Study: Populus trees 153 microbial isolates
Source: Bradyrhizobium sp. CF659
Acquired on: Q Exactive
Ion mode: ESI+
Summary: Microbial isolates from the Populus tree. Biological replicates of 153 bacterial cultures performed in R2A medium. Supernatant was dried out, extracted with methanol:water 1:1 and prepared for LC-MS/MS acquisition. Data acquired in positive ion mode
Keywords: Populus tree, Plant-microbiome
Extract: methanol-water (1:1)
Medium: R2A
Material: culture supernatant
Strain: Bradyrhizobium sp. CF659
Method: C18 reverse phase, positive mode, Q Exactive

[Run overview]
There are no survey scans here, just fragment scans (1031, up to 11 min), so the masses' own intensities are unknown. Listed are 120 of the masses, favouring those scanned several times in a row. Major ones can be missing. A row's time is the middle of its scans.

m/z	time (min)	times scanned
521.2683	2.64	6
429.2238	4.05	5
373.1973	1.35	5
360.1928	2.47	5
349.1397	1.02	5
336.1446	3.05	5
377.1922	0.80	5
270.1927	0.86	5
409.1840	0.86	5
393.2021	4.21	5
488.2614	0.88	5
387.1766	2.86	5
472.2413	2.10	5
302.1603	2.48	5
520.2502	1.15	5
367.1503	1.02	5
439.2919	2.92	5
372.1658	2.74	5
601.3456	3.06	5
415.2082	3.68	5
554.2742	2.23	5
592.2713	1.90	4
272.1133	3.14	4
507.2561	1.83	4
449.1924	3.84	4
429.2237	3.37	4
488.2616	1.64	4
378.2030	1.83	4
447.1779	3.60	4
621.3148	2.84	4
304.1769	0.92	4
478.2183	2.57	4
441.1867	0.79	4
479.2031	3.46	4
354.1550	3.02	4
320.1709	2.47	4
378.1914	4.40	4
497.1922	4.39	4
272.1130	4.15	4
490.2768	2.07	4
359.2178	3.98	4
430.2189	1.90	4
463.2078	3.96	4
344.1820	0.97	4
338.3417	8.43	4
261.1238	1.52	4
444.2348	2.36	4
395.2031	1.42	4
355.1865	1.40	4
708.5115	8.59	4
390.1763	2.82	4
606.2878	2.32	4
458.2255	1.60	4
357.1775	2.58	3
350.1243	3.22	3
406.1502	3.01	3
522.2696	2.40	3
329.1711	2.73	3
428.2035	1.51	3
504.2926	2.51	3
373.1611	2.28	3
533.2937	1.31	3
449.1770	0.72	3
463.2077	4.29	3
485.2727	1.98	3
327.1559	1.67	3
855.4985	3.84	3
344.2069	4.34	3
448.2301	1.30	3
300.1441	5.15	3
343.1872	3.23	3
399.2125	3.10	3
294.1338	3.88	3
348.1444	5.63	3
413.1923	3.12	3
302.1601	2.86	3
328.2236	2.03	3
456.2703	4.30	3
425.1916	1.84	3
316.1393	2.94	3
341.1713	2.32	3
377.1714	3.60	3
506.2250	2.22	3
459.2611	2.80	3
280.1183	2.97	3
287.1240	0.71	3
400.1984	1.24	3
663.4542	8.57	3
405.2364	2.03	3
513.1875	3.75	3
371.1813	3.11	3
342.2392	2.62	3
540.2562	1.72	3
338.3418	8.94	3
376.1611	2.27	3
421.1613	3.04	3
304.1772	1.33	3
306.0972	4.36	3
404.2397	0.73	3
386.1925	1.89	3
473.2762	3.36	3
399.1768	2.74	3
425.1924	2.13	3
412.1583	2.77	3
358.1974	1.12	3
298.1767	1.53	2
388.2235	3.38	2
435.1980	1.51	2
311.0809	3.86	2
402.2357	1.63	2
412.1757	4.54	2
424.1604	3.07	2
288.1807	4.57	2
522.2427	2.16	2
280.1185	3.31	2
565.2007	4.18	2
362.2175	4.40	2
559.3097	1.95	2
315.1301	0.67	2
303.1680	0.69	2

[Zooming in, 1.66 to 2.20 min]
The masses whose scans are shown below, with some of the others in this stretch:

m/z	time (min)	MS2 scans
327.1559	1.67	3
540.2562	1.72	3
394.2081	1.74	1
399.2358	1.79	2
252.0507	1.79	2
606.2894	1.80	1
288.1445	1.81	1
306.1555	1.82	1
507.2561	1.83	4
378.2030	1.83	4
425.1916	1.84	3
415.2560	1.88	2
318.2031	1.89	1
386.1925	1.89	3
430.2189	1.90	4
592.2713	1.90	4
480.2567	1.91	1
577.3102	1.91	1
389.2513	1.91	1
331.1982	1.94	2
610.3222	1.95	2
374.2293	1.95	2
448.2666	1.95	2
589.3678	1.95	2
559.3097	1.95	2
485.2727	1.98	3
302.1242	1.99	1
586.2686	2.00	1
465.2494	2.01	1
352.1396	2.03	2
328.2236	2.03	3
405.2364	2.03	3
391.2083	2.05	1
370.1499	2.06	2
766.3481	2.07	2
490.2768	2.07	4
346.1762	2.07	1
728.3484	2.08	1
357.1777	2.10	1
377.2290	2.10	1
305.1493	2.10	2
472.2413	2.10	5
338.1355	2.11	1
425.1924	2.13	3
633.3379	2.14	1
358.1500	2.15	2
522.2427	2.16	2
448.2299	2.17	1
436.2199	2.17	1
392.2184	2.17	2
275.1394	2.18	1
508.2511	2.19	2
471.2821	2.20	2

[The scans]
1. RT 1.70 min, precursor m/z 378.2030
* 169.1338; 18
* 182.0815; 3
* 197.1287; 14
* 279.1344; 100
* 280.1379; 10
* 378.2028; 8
[M+H]+ of C19H27N3O5; a weak lead is Val-Pro-Tyr, CC(C)C(N)C(=O)N1CCCC1C(=O)NC(Cc1ccc(O)cc1)C(=O)O or something close to it. Class: Carboxylic acids and derivatives.

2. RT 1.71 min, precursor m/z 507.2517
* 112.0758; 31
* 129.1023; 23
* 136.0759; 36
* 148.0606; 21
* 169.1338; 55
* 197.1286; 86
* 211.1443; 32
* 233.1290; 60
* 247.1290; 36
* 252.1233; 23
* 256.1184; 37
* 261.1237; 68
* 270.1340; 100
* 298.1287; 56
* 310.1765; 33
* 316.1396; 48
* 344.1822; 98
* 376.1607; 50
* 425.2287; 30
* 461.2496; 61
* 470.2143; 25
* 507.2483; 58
By mass alone: 169.1338 C9H17N2O+, 148.0606 C5H10NO4+, 136.0759 C8H10NO+, 129.1023 C6H13N2O+, 112.0758 C6H10NO+. Often a marker: 136.0759 (tyrosine immonium); isomers are possible.

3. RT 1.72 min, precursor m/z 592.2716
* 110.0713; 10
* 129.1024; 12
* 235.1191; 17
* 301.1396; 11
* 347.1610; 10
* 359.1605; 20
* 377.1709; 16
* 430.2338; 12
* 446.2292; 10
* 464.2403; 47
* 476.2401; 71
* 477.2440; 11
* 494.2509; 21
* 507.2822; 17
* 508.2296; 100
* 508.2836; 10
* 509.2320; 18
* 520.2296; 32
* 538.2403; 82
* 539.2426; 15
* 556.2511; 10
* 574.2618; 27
C26H38N7O9+; most likely C26H37N7O9 as [M+H]+. No structure assigned. A better scan would help confirm this.
Candidates for C26H37N7O9 [M+H]+, with the chance of each: CC(NC(=O)CNC(=O)C1CC(O)CN1C(=O)C(Cc1ccccc1)NC(=O)CN)C(=O)NC(C)C(=O)NCC(=O)O (in silico) (0.10); something else (0.90)

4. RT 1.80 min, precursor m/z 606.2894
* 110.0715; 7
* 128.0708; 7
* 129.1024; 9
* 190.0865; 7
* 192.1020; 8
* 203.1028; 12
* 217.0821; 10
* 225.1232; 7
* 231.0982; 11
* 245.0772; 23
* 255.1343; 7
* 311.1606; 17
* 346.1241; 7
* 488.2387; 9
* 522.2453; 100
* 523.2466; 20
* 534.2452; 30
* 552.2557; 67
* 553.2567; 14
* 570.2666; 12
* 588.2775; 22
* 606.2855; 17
Neutral losses: H2O to 588.2775. By mass alone: 129.1024 C6H13N2O+, 128.0708 C6H10NO2+, 110.0715 C5H8N3+.

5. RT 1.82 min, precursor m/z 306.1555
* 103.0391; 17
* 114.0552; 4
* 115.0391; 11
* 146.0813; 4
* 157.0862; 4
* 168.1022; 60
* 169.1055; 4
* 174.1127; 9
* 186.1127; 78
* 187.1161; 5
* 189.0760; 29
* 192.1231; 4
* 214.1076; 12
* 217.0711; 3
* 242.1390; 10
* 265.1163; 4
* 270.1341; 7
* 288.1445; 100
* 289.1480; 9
C13H24NO7+; most likely C13H23NO7 as [M+H]+. No structure assigned.

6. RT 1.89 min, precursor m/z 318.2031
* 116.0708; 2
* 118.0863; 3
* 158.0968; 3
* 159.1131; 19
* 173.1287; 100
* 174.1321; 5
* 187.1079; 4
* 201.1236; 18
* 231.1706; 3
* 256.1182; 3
C14H28N3O5+; most likely C14H27N3O5 as [M+H]+. No structure assigned. Class: Carboxylic acids and derivatives.
Candidates for C14H27N3O5 [M+H]+, with the chance of each: Ser-Leu-Val, CC(C)CC(NC(=O)C(N)CO)C(=O)NC(C(=O)O)C(C)C (0.19); Ser-Ile-Val, CCC(C)C(NC(=O)C(N)CO)C(=O)NC(C(=O)O)C(C)C (0.11); something else (0.70)

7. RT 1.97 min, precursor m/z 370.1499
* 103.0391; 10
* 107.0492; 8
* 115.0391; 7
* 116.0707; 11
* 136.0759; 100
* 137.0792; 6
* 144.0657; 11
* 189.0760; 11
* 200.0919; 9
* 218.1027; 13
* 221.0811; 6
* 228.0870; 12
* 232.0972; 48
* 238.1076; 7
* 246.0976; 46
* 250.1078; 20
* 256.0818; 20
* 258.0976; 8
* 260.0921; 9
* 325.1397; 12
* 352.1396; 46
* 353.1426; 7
Ion formula C17H24NO8+; adduct and structure open.

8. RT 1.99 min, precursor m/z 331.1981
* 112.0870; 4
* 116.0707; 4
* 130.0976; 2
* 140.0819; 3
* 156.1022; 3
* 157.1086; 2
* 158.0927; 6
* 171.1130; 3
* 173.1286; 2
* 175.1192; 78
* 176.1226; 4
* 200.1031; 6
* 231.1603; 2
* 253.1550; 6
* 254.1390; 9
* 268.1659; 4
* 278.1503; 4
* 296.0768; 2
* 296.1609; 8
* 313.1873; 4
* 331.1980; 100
C14H27N4O5+; most likely C14H26N4O5 as [M+H]+. No structure assigned. Class: Carboxylic acids and derivatives.

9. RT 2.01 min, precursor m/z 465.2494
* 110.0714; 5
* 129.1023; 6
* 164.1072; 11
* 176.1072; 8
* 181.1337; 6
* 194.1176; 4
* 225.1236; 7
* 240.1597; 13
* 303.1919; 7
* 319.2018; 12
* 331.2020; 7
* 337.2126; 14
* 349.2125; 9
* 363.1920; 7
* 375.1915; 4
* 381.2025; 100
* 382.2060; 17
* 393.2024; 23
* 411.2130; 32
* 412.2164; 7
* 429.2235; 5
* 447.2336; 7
By mass alone: 164.1072 C10H14NO+, 129.1023 C6H13N2O+.

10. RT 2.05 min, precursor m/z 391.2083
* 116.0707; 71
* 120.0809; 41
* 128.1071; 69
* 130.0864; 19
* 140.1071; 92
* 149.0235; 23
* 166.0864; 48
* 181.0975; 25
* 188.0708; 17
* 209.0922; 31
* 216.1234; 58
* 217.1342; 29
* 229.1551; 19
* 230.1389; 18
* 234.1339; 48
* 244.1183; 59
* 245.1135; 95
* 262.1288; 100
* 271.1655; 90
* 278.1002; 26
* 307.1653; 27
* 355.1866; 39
C17H31N2O8+; most likely C17H30N2O8 as [M+H]+. No structure assigned. A better scan would help confirm this.

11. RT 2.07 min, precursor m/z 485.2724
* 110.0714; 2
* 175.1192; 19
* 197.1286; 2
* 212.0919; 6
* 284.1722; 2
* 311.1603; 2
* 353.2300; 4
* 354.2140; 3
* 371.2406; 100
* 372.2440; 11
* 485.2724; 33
Best ion formula, uncertain: C21H37N6O7+.

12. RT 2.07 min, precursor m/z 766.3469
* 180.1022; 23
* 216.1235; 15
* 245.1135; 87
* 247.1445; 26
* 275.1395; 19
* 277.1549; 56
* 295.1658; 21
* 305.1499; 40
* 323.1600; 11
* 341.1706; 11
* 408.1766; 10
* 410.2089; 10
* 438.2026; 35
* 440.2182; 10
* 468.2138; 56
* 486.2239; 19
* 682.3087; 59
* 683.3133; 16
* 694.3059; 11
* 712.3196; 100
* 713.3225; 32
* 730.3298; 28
Unknown.

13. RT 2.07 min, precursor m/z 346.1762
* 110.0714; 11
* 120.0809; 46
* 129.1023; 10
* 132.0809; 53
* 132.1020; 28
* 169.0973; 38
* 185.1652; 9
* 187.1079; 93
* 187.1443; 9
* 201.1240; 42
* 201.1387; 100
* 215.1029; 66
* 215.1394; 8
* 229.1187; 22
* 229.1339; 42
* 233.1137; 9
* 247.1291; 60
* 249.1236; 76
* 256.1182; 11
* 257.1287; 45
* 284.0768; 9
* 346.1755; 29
Best ion formula, uncertain: C18H24N3O4+. This ion alone may not settle the call.

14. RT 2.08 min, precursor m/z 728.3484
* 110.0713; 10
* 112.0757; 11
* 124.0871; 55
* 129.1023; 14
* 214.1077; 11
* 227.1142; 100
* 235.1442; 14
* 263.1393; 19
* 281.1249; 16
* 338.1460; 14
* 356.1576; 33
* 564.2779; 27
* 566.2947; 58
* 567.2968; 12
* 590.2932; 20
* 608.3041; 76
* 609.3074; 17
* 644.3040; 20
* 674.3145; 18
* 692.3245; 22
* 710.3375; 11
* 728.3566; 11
Neutral losses: H2O to 710.3375, C6H10O5 to 566.2947. By mass alone: 129.1023 C6H13N2O+, 124.0871 C6H10N3+, 112.0757 C6H10NO+, 110.0713 C5H8N3+.

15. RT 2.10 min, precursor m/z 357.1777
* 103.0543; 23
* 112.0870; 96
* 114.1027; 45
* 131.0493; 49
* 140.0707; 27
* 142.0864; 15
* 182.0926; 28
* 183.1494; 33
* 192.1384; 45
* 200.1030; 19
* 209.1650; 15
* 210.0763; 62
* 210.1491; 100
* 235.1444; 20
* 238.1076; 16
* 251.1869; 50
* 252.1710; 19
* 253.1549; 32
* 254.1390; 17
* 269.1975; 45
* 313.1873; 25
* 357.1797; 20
C15H25N4O6+; most likely C15H24N4O6 as [M+H]+. No structure assigned. A better scan would help confirm this.

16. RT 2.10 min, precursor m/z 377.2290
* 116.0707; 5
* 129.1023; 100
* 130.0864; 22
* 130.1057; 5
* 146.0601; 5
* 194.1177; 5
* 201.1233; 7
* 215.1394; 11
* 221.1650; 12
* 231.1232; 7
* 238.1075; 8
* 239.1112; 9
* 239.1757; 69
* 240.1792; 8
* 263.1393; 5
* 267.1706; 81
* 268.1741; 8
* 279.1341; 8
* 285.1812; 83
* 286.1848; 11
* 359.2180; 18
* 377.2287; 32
C17H33N2O7+; most likely C17H32N2O7 as [M+H]+. No structure assigned.

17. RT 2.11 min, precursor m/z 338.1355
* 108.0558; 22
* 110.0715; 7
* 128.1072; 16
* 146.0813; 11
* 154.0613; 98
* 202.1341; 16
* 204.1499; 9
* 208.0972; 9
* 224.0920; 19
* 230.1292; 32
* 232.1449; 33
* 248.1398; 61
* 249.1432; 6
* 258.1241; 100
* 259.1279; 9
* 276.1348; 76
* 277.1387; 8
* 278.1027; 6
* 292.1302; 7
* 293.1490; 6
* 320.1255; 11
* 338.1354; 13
Best ion formula, uncertain: C15H20N3O6+.

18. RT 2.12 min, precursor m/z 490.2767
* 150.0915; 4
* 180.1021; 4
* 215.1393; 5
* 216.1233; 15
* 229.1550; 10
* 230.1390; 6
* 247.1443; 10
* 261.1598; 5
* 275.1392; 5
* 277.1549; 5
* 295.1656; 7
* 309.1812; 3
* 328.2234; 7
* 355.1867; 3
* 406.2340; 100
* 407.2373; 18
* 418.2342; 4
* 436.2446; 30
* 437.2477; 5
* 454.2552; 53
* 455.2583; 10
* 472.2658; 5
Best ion formula, uncertain: C22H40N3O9+.

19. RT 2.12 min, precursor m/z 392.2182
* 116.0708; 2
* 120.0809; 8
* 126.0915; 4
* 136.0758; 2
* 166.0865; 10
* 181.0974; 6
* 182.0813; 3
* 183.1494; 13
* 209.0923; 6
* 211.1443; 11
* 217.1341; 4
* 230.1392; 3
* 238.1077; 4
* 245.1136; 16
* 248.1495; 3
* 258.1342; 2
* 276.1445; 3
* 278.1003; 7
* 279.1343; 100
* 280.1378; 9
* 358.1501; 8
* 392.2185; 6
[M+H]+ of C20H29N3O5; a weak lead is Ile-Pro-Tyr, CCC(C)C(N)C(=O)N1CCCC1C(=O)NC(Cc1ccc(O)cc1)C(=O)O or something close to it. Class: Carboxylic acids and derivatives.
Candidates for C20H29N3O5 [M+H]+, with the chance of each: Ile-Pro-Tyr, CCC(C)C(N)C(=O)N1CCCC1C(=O)NC(Cc1ccc(O)cc1)C(=O)O (0.15); Leu-Pro-Tyr, CC(C)CC(N)C(=O)N1CCCC1C(=O)NC(Cc1ccc(O)cc1)C(=O)O (0.11); something else (0.74)

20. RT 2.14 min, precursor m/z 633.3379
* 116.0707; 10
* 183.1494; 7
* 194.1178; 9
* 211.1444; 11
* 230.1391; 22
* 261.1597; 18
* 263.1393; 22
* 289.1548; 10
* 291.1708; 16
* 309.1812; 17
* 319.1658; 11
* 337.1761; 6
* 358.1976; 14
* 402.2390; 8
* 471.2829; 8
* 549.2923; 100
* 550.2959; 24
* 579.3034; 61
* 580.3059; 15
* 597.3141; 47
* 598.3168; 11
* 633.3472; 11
By mass alone: 116.0707 C5H10NO2+.

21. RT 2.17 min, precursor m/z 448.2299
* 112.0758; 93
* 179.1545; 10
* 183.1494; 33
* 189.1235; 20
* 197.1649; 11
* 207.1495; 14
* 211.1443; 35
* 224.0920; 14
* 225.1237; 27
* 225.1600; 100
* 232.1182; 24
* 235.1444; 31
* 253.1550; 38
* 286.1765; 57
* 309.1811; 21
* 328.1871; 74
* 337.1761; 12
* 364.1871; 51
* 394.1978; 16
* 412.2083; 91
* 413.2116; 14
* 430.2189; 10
C19H34N3O9+; most likely C19H33N3O9 as [M+H]+. No structure assigned.

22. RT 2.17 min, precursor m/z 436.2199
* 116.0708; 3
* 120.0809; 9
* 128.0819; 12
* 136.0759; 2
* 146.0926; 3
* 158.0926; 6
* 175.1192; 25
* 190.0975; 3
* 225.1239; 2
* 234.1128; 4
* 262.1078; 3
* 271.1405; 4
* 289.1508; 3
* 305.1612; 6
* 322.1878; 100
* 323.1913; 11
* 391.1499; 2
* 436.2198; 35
Best ion formula, uncertain: C20H30N5O6+.

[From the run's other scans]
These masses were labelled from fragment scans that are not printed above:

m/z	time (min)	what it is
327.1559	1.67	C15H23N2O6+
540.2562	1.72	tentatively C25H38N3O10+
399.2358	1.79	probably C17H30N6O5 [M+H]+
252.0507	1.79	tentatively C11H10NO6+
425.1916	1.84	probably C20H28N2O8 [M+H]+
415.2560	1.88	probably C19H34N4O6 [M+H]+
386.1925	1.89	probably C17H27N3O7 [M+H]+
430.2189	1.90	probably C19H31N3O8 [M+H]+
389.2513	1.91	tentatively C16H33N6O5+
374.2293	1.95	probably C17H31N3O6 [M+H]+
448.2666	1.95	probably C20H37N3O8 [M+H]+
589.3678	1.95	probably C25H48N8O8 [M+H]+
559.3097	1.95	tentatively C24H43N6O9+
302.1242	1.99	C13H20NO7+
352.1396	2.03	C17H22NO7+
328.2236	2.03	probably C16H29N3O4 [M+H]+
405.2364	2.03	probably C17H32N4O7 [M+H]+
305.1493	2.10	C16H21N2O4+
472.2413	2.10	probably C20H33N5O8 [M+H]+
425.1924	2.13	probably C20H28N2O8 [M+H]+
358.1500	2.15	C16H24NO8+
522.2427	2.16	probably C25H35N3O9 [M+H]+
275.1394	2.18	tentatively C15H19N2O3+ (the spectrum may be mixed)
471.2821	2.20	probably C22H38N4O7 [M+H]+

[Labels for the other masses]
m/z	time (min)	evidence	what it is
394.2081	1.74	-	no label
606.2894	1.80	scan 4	no label
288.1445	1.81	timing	probably [M+H-H2O]+ of the molecule that gives 306.1555 (C13H23NO7)
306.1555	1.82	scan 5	probably C13H23NO7 [M+H]+
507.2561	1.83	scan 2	no label
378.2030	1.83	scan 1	tentatively Val-Pro-Tyr or an isomer, C19H27N3O5 [M+H]+
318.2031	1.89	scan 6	probably C14H27N3O5 [M+H]+
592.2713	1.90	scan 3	probably C26H37N7O9 [M+H]+
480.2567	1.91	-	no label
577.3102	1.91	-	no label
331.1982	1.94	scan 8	probably C14H26N4O5 [M+H]+
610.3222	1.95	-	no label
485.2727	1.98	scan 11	tentatively C21H37N6O7+
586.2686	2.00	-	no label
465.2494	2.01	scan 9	no label
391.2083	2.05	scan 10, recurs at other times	probably C17H30N2O8 [M+H]+ (perhaps background, or a peak's tail)
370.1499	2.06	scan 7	C17H24NO8+
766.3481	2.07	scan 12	no label
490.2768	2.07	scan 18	tentatively C22H40N3O9+
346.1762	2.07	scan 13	tentatively C18H24N3O4+
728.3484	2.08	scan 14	no label
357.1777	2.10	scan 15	probably C15H24N4O6 [M+H]+
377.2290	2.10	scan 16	probably C17H32N2O7 [M+H]+
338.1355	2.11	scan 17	tentatively C15H20N3O6+
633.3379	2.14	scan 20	no label
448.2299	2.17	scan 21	probably C19H33N3O9 [M+H]+
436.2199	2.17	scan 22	tentatively C20H30N5O6+
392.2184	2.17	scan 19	tentatively Ile-Pro-Tyr or an isomer, C20H29N3O5 [M+H]+
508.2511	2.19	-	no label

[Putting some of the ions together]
- At 1.82 min, 2 masses probably come from one molecule, C13H23NO7: 306.1555 [M+H]+ and 288.1445 [M+H-H2O]+.